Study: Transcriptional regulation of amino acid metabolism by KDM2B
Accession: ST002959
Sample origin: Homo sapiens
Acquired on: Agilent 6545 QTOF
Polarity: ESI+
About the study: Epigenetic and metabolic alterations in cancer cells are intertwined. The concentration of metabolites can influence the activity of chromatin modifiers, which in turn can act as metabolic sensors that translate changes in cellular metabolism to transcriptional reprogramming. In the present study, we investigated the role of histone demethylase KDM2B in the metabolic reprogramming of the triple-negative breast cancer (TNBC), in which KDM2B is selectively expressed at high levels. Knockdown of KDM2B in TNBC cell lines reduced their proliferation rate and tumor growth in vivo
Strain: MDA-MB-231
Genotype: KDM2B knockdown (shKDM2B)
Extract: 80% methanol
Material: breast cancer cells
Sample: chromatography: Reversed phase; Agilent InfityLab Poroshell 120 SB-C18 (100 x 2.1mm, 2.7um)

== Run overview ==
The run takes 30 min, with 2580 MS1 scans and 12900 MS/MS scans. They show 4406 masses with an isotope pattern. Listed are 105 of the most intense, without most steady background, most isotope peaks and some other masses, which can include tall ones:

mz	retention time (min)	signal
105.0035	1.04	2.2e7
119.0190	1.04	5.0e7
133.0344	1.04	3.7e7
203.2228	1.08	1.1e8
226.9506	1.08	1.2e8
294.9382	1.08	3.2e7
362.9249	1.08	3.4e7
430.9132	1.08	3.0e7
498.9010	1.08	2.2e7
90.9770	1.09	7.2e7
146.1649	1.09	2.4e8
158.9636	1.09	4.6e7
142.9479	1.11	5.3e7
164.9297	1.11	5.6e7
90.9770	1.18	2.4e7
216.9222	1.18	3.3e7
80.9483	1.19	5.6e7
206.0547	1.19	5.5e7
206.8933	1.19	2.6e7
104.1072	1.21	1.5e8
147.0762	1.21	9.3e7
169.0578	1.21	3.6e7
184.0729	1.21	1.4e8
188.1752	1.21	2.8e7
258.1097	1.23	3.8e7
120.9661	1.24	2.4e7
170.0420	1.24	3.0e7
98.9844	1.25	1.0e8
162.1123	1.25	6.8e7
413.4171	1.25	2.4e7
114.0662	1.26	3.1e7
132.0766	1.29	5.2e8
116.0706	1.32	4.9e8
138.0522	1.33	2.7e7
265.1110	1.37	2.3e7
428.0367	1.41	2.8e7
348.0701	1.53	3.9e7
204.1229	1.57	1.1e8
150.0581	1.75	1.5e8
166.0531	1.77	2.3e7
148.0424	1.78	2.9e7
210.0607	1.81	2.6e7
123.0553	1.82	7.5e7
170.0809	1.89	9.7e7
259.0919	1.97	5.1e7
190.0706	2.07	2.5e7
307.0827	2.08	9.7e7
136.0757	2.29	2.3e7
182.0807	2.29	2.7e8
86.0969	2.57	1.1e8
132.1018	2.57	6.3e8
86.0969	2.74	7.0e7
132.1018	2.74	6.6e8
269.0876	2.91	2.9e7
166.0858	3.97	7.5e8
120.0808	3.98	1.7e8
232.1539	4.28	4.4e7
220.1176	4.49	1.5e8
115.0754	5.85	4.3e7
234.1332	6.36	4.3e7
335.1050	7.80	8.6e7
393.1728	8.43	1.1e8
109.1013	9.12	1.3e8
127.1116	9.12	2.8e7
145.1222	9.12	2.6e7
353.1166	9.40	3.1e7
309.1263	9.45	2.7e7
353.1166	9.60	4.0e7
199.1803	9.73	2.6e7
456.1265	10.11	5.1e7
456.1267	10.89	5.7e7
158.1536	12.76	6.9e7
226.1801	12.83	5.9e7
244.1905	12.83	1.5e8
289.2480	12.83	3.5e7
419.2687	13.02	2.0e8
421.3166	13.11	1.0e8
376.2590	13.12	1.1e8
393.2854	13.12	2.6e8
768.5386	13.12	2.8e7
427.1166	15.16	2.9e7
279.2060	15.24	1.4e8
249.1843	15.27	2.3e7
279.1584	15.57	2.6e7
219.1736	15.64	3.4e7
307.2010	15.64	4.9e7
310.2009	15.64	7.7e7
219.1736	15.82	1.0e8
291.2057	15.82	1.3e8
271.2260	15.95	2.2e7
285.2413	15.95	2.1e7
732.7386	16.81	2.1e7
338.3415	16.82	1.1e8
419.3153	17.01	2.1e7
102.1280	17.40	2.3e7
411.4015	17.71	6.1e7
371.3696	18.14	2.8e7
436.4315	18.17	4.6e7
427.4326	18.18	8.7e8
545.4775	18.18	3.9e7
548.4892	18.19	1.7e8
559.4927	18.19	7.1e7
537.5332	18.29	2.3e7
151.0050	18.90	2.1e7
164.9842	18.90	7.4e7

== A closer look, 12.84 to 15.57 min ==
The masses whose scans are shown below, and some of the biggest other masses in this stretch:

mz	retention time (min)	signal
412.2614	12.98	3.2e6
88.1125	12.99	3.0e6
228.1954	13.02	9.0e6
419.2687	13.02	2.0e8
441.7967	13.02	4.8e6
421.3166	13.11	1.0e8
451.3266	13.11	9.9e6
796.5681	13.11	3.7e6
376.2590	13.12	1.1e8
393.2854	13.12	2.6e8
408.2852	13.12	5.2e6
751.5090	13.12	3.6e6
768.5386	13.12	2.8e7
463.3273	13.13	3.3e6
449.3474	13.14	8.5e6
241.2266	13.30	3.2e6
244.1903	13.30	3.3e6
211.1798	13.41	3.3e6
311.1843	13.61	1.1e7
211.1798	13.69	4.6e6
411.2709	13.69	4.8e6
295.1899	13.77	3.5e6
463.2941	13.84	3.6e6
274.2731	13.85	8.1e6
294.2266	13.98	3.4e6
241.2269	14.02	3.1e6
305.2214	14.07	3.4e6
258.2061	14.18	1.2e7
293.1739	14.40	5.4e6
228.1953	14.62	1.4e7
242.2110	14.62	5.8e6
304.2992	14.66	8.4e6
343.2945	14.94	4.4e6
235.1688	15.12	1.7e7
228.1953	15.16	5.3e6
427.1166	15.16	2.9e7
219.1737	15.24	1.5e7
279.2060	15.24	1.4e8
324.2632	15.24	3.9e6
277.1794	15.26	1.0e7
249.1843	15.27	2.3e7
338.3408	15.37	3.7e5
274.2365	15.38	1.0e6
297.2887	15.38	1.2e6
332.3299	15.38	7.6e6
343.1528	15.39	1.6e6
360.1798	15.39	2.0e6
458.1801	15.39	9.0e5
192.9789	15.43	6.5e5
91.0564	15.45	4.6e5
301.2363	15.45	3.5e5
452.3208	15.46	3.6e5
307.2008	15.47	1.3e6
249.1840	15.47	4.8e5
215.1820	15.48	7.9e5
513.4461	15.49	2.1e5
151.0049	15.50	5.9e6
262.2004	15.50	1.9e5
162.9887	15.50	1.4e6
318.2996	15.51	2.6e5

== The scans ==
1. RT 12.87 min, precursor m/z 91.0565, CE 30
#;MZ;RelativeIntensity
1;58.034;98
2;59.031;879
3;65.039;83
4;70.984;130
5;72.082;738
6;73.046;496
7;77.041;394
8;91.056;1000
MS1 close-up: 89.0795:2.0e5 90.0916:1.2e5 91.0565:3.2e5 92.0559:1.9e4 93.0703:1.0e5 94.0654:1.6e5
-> Precursor loses H2O to 73.046, CH4O to 59.031.

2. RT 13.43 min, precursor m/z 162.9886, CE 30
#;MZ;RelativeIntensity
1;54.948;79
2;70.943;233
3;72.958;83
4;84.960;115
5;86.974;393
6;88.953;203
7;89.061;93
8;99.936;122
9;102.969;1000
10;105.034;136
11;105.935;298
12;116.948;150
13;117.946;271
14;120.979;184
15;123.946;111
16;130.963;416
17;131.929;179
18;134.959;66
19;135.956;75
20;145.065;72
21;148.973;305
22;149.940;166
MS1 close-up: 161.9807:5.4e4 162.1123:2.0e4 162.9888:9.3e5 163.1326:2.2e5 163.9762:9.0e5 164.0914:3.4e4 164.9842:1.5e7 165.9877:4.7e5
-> Likely inorganic or metal-containing ion.

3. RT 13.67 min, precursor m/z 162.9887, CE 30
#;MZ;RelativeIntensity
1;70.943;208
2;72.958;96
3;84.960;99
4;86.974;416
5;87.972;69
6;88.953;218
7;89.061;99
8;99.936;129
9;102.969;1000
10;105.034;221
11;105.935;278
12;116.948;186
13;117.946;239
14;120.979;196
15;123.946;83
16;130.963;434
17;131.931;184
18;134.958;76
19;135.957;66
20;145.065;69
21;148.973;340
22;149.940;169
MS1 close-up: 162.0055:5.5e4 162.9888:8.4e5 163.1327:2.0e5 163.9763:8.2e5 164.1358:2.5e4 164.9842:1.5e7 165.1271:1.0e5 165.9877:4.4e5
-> Likely inorganic or metal-containing ion.

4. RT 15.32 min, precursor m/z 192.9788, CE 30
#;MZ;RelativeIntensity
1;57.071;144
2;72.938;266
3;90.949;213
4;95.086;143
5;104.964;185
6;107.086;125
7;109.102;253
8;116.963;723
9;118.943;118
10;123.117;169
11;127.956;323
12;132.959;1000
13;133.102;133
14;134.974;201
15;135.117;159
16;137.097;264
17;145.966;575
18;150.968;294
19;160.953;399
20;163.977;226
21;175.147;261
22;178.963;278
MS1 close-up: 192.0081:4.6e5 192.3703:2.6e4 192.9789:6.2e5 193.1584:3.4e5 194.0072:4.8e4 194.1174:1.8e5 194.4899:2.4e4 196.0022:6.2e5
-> Likely inorganic or metal-containing ion.

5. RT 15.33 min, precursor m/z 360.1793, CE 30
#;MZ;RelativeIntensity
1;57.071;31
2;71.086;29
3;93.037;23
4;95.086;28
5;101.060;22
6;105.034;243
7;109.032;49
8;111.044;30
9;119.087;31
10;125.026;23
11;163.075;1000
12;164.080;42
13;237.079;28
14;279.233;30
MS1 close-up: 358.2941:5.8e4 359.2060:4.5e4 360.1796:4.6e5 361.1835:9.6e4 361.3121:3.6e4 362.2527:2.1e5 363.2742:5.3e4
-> Tentatively Di(propylene glycol) dibenzoate, CC(COCC(C)OC(=O)c1ccccc1)OC(=O)c1ccccc1 (C20H22O5, [M+NH4]+).
Structure candidates for C20H22O5 [M+NH4]+, most likely first:
  Di(propylene glycol) dibenzoate, CC(COCC(C)OC(=O)c1ccccc1)OC(=O)c1ccccc1 0.60
  2-(2-benzoyloxypropoxy)propyl benzoate, CC(COC(=O)c1ccccc1)OCC(C)OC(=O)c1ccccc1 0.14
  2-(1-benzoyloxypropan-2-yloxy)propyl benzoate, CC(COC(=O)c1ccccc1)OC(C)COC(=O)c1ccccc1 0.06
  3-(3-benzoyloxypropoxy)propyl benzoate, O=C(OCCCOCCCOC(=O)c1ccccc1)c1ccccc1 0.04
  not listed 0.16

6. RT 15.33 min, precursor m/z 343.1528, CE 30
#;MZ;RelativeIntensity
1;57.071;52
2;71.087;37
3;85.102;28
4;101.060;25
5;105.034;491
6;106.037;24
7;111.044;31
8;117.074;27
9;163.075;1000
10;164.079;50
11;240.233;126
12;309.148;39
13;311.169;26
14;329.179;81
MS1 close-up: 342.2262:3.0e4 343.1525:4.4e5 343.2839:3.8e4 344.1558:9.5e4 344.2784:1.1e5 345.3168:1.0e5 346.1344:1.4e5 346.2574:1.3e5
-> Elutes with scan 5, and together they fit one molecule, C20H22O5, as [M+NH4]+ there and [M+H]+ here. Tentatively Di(propylene glycol) dibenzoate, CC(COCC(C)OC(=O)c1ccccc1)OC(=O)c1ccccc1 (C20H22O5, [M+H]+).
Structure candidates for C20H22O5 [M+H]+, most likely first:
  Di(propylene glycol) dibenzoate, CC(COCC(C)OC(=O)c1ccccc1)OC(=O)c1ccccc1 0.59
  2-(2-benzoyloxypropoxy)propyl benzoate, CC(COC(=O)c1ccccc1)OCC(C)OC(=O)c1ccccc1 0.11
  3-(3-benzoyloxypropoxy)propyl benzoate, O=C(OCCCOCCCOC(=O)c1ccccc1)c1ccccc1 0.10
  2-(1-benzoyloxypropan-2-yloxy)propyl benzoate, CC(COC(=O)c1ccccc1)OC(C)COC(=O)c1ccccc1 0.09
  not listed 0.11

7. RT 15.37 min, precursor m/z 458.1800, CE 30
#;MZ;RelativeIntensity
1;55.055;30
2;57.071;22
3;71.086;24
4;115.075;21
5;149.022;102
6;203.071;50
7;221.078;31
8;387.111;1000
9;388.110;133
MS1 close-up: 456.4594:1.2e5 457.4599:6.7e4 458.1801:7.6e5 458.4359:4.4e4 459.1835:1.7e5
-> Likely formula C24H24O8 ([M+NH4]+, ion C24H28NO8+).

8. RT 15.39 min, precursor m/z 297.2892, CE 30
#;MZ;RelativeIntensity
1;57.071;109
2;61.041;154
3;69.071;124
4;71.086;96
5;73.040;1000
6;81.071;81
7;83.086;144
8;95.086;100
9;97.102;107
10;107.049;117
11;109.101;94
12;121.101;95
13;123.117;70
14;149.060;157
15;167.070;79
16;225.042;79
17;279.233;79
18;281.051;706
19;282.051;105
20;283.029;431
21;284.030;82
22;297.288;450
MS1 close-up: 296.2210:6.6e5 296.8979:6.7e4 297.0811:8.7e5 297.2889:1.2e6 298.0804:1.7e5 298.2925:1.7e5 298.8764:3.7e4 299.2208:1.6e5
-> Fragment formulas: 83.086 C6H11+, 73.040 C2H5N2O+, 69.071 C5H9+. Ion formula probably C18H37N2O+.
Structure candidates for C18H36N2O [M+H]+, most likely first:
  [(Z)-heptadec-8-enyl]urea, CCCCCCCCC=CCCCCCCCNC(N)=O 0.42
  not listed 0.58

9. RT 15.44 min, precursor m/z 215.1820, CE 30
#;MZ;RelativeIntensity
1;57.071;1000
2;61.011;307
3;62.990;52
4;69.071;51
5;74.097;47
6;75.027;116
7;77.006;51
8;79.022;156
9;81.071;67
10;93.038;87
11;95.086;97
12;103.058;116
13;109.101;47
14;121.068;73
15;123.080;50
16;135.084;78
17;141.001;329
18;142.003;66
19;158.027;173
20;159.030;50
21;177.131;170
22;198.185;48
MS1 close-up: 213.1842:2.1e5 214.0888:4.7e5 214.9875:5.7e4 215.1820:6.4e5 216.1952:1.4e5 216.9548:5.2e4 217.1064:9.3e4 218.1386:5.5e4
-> Low-mass fragments fit 95.086 C7H11+, 69.071 C5H9+.

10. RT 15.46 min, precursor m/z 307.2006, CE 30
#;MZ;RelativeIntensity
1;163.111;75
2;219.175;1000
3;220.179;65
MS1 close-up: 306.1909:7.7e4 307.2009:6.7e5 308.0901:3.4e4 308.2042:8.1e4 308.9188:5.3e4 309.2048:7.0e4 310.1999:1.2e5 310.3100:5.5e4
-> Ranked ion formulas (unconfirmed): C17H27N2O3+, score 0.85. The first would be C17H26N2O3 as [M+H]+.

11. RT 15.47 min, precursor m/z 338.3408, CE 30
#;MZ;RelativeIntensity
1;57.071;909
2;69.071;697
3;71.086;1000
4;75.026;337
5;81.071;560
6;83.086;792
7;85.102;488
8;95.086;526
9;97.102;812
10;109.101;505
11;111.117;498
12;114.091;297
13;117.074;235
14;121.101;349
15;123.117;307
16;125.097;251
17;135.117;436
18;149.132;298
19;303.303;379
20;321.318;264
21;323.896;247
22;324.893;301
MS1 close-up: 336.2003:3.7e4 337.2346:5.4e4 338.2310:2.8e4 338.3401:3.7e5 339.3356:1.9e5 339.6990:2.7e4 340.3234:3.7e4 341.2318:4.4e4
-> Probably FA 22:1 amide, C22H43NO, as [M+H]+.

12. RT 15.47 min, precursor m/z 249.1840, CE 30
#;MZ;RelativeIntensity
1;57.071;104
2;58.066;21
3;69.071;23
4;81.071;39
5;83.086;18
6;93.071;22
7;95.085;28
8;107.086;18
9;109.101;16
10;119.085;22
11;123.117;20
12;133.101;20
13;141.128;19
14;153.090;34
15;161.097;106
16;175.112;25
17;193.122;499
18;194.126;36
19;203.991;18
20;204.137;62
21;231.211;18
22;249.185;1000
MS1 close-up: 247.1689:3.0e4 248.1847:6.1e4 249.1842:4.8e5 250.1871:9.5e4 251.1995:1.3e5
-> Likely formula C16H24O2 ([M+H]+, ion C16H25O2+).

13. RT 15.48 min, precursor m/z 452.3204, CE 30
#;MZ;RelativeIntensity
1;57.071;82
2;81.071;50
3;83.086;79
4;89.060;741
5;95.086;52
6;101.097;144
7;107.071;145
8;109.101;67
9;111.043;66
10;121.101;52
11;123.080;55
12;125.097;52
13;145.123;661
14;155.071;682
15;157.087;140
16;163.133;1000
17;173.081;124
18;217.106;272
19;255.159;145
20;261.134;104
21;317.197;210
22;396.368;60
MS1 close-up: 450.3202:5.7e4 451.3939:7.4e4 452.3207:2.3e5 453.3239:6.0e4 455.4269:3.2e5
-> Tentatively Bis[2-(2-butoxyethoxy)ethyl] hexandioate, CCCCOCCOCCOC(=O)CCCCC(=O)OCCOCCOCCCC (C22H42O8, [M+NH4]+).
Structure candidates for C22H42O8 [M+NH4]+, most likely first:
  Bis[2-(2-butoxyethoxy)ethyl] hexandioate, CCCCOCCOCCOC(=O)CCCCC(=O)OCCOCCOCCCC 0.70
  bis[2-(2-butoxyethoxy)ethyl] 2-propylpropanedioate, CCCCOCCOCCOC(=O)C(CCC)C(=O)OCCOCCOCCCC 0.03
  not listed 0.27

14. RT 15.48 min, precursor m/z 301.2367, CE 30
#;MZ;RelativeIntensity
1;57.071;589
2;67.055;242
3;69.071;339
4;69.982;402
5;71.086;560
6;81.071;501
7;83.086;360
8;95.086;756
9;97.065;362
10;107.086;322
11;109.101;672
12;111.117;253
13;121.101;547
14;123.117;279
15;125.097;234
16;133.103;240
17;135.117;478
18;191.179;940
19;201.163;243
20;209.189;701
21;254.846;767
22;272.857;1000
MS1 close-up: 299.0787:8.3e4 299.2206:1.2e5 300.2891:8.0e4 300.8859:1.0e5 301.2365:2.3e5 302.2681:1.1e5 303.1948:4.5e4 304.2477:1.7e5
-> Likely formula C17H32O4 ([M+H]+, ion C17H33O4+).
Structure candidates for C17H32O4 [M+H]+, most likely first:
  Dimethyl Pentadecanedioate, COC(=O)CCCCCCCCCCCCCC(=O)OC 0.14
  not listed 0.86

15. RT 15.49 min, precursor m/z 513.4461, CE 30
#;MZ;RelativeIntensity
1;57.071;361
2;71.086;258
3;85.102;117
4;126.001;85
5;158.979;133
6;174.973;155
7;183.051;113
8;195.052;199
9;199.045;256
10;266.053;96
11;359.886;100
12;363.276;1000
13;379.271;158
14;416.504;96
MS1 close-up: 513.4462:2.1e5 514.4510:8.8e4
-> Low-mass fragments fit 85.102 C6H13+, 71.086 C5H11+.

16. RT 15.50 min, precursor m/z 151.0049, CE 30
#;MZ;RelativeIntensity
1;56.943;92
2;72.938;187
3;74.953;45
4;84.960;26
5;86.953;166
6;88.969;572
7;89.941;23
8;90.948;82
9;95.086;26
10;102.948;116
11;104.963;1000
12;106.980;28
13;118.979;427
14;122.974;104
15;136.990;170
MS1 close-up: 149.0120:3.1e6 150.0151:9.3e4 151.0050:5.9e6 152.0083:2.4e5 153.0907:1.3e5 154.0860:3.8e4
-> Likely inorganic or metal-containing ion.

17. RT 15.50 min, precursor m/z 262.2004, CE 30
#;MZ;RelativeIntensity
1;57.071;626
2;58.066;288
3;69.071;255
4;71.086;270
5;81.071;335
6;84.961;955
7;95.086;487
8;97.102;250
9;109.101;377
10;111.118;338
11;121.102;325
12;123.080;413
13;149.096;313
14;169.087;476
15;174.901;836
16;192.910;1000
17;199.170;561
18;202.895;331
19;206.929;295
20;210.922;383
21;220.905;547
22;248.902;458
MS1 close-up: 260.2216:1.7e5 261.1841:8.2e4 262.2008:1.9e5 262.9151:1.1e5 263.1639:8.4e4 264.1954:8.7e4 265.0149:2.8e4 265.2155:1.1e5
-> Ion formula probably C13H28NO4+. Another ion of the same compound would help confirm this.

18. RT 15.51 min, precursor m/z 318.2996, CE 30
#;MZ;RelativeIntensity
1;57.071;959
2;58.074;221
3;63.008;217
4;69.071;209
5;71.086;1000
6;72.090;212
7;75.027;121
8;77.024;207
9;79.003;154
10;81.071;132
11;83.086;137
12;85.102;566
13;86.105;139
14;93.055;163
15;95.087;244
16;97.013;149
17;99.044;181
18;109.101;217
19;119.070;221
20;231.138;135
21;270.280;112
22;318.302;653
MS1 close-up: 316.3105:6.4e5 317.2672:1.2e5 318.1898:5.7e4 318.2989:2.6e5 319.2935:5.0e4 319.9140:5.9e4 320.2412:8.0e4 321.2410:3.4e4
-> Likely formula C18H36O3 ([M+NH4]+, ion C18H40NO3+).

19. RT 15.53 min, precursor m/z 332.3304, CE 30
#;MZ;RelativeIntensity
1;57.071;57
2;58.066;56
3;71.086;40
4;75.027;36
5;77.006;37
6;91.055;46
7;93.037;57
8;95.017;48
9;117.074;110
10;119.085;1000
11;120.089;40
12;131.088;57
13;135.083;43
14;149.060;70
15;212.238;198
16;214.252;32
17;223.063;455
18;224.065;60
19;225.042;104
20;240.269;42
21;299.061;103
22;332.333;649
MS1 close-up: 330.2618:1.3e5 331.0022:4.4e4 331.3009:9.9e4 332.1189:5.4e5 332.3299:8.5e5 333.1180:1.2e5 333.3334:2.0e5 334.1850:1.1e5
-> Likely formula C23H42N ([M]+, ion C23H42N+). This scan alone may not settle the call.

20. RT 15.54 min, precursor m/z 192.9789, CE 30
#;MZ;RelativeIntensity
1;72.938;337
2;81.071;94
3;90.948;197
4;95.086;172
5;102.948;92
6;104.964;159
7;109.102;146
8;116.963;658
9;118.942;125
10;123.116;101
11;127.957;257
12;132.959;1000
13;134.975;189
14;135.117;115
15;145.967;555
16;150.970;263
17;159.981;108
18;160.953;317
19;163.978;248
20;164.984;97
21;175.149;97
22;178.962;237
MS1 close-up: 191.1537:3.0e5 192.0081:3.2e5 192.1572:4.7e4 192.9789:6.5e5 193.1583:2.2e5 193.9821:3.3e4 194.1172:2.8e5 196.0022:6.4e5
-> Likely inorganic or metal-containing ion.

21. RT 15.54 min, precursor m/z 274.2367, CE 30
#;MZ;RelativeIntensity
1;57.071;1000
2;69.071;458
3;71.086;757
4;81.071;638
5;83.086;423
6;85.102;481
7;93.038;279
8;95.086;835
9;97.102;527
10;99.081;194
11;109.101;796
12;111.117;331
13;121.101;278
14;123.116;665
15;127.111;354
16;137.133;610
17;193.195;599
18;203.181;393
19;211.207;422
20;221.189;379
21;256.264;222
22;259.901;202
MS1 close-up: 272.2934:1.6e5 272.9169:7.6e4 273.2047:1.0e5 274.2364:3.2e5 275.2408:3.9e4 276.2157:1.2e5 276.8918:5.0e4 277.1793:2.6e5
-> Likely formula C15H28O3 ([M+NH4]+, ion C15H32NO3+).

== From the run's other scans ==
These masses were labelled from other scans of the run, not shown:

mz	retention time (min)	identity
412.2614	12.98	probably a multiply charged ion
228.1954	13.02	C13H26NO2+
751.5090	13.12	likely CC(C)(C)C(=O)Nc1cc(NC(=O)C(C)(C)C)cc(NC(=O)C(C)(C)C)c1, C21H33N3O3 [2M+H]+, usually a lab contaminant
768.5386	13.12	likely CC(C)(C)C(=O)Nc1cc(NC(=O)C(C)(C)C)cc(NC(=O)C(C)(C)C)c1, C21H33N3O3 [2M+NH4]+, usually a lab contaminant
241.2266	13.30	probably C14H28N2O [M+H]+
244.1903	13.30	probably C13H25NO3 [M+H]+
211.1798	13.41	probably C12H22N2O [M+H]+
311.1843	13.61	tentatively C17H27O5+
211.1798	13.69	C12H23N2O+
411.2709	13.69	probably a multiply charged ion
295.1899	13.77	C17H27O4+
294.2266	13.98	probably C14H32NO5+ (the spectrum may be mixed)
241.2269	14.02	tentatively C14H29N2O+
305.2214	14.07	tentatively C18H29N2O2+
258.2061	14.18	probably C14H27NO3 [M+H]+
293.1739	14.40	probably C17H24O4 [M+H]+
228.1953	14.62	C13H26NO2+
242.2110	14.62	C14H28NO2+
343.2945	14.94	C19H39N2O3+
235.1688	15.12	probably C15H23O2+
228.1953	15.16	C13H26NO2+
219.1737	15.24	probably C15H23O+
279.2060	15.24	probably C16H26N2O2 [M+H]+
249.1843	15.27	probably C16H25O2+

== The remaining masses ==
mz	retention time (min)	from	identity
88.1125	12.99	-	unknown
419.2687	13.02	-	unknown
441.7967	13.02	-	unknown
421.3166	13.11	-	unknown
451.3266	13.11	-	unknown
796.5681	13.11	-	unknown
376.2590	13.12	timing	probably [M+H]+ of the molecule that gives 768.5386 (C21H33N3O3), usually a lab contaminant
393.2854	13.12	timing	probably [M+NH4]+ of the molecule that gives 768.5386 (C21H33N3O3), usually a lab contaminant
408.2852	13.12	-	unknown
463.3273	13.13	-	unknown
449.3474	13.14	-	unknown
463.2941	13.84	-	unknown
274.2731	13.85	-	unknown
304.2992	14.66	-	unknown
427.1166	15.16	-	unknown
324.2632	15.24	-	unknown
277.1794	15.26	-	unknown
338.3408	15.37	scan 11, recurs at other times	likely FA 22:1 amide, C22H43NO [M+H]+, usually a lab contaminant (perhaps background, or a peak's tail)
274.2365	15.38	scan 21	probably C15H28O3 [M+NH4]+
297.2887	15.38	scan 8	tentatively C18H37N2O+
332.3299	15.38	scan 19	probably C23H42N [M]+
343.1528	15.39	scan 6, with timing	probably [M+H]+ of the molecule that gives 360.1798 (tentatively Di(propylene glycol) dibenzoate), usually a lab contaminant
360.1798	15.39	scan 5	tentatively Di(propylene glycol) dibenzoate, C20H22O5 [M+NH4]+, usually a lab contaminant
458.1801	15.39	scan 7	probably C24H24O8 [M+NH4]+
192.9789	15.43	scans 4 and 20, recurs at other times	probably an inorganic or metal-containing ion (perhaps background, or a peak's tail)
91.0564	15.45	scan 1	unknown
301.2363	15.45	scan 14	probably C17H32O4 [M+H]+
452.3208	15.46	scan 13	tentatively Bis[2-(2-butoxyethoxy)ethyl] hexandioate, C22H42O8 [M+NH4]+, usually a lab contaminant
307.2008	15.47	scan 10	unknown
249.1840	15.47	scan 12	probably C16H24O2 [M+H]+
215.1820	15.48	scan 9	unknown
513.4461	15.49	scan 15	unknown
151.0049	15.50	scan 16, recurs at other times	probably an inorganic or metal-containing ion (perhaps background, or a peak's tail)
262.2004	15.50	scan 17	tentatively C13H28NO4+
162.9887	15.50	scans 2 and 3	probably an inorganic or metal-containing ion
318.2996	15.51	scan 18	probably C18H36O3 [M+NH4]+

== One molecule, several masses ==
- At 13.12 min, 3 masses probably come from one molecule, likely CC(C)(C)C(=O)Nc1cc(NC(=O)C(C)(C)C)cc(NC(=O)C(C)(C)C)c1 (C21H33N3O3), usually a lab contaminant: 768.5386 [2M+NH4]+, 376.2590 [M+H]+ and 393.2854 [M+NH4]+.
- At 15.39 min, 2 masses probably come from one molecule, tentatively Di(propylene glycol) dibenzoate (C20H22O5), usually a lab contaminant: 360.1798 [M+NH4]+ and 343.1528 [M+H]+.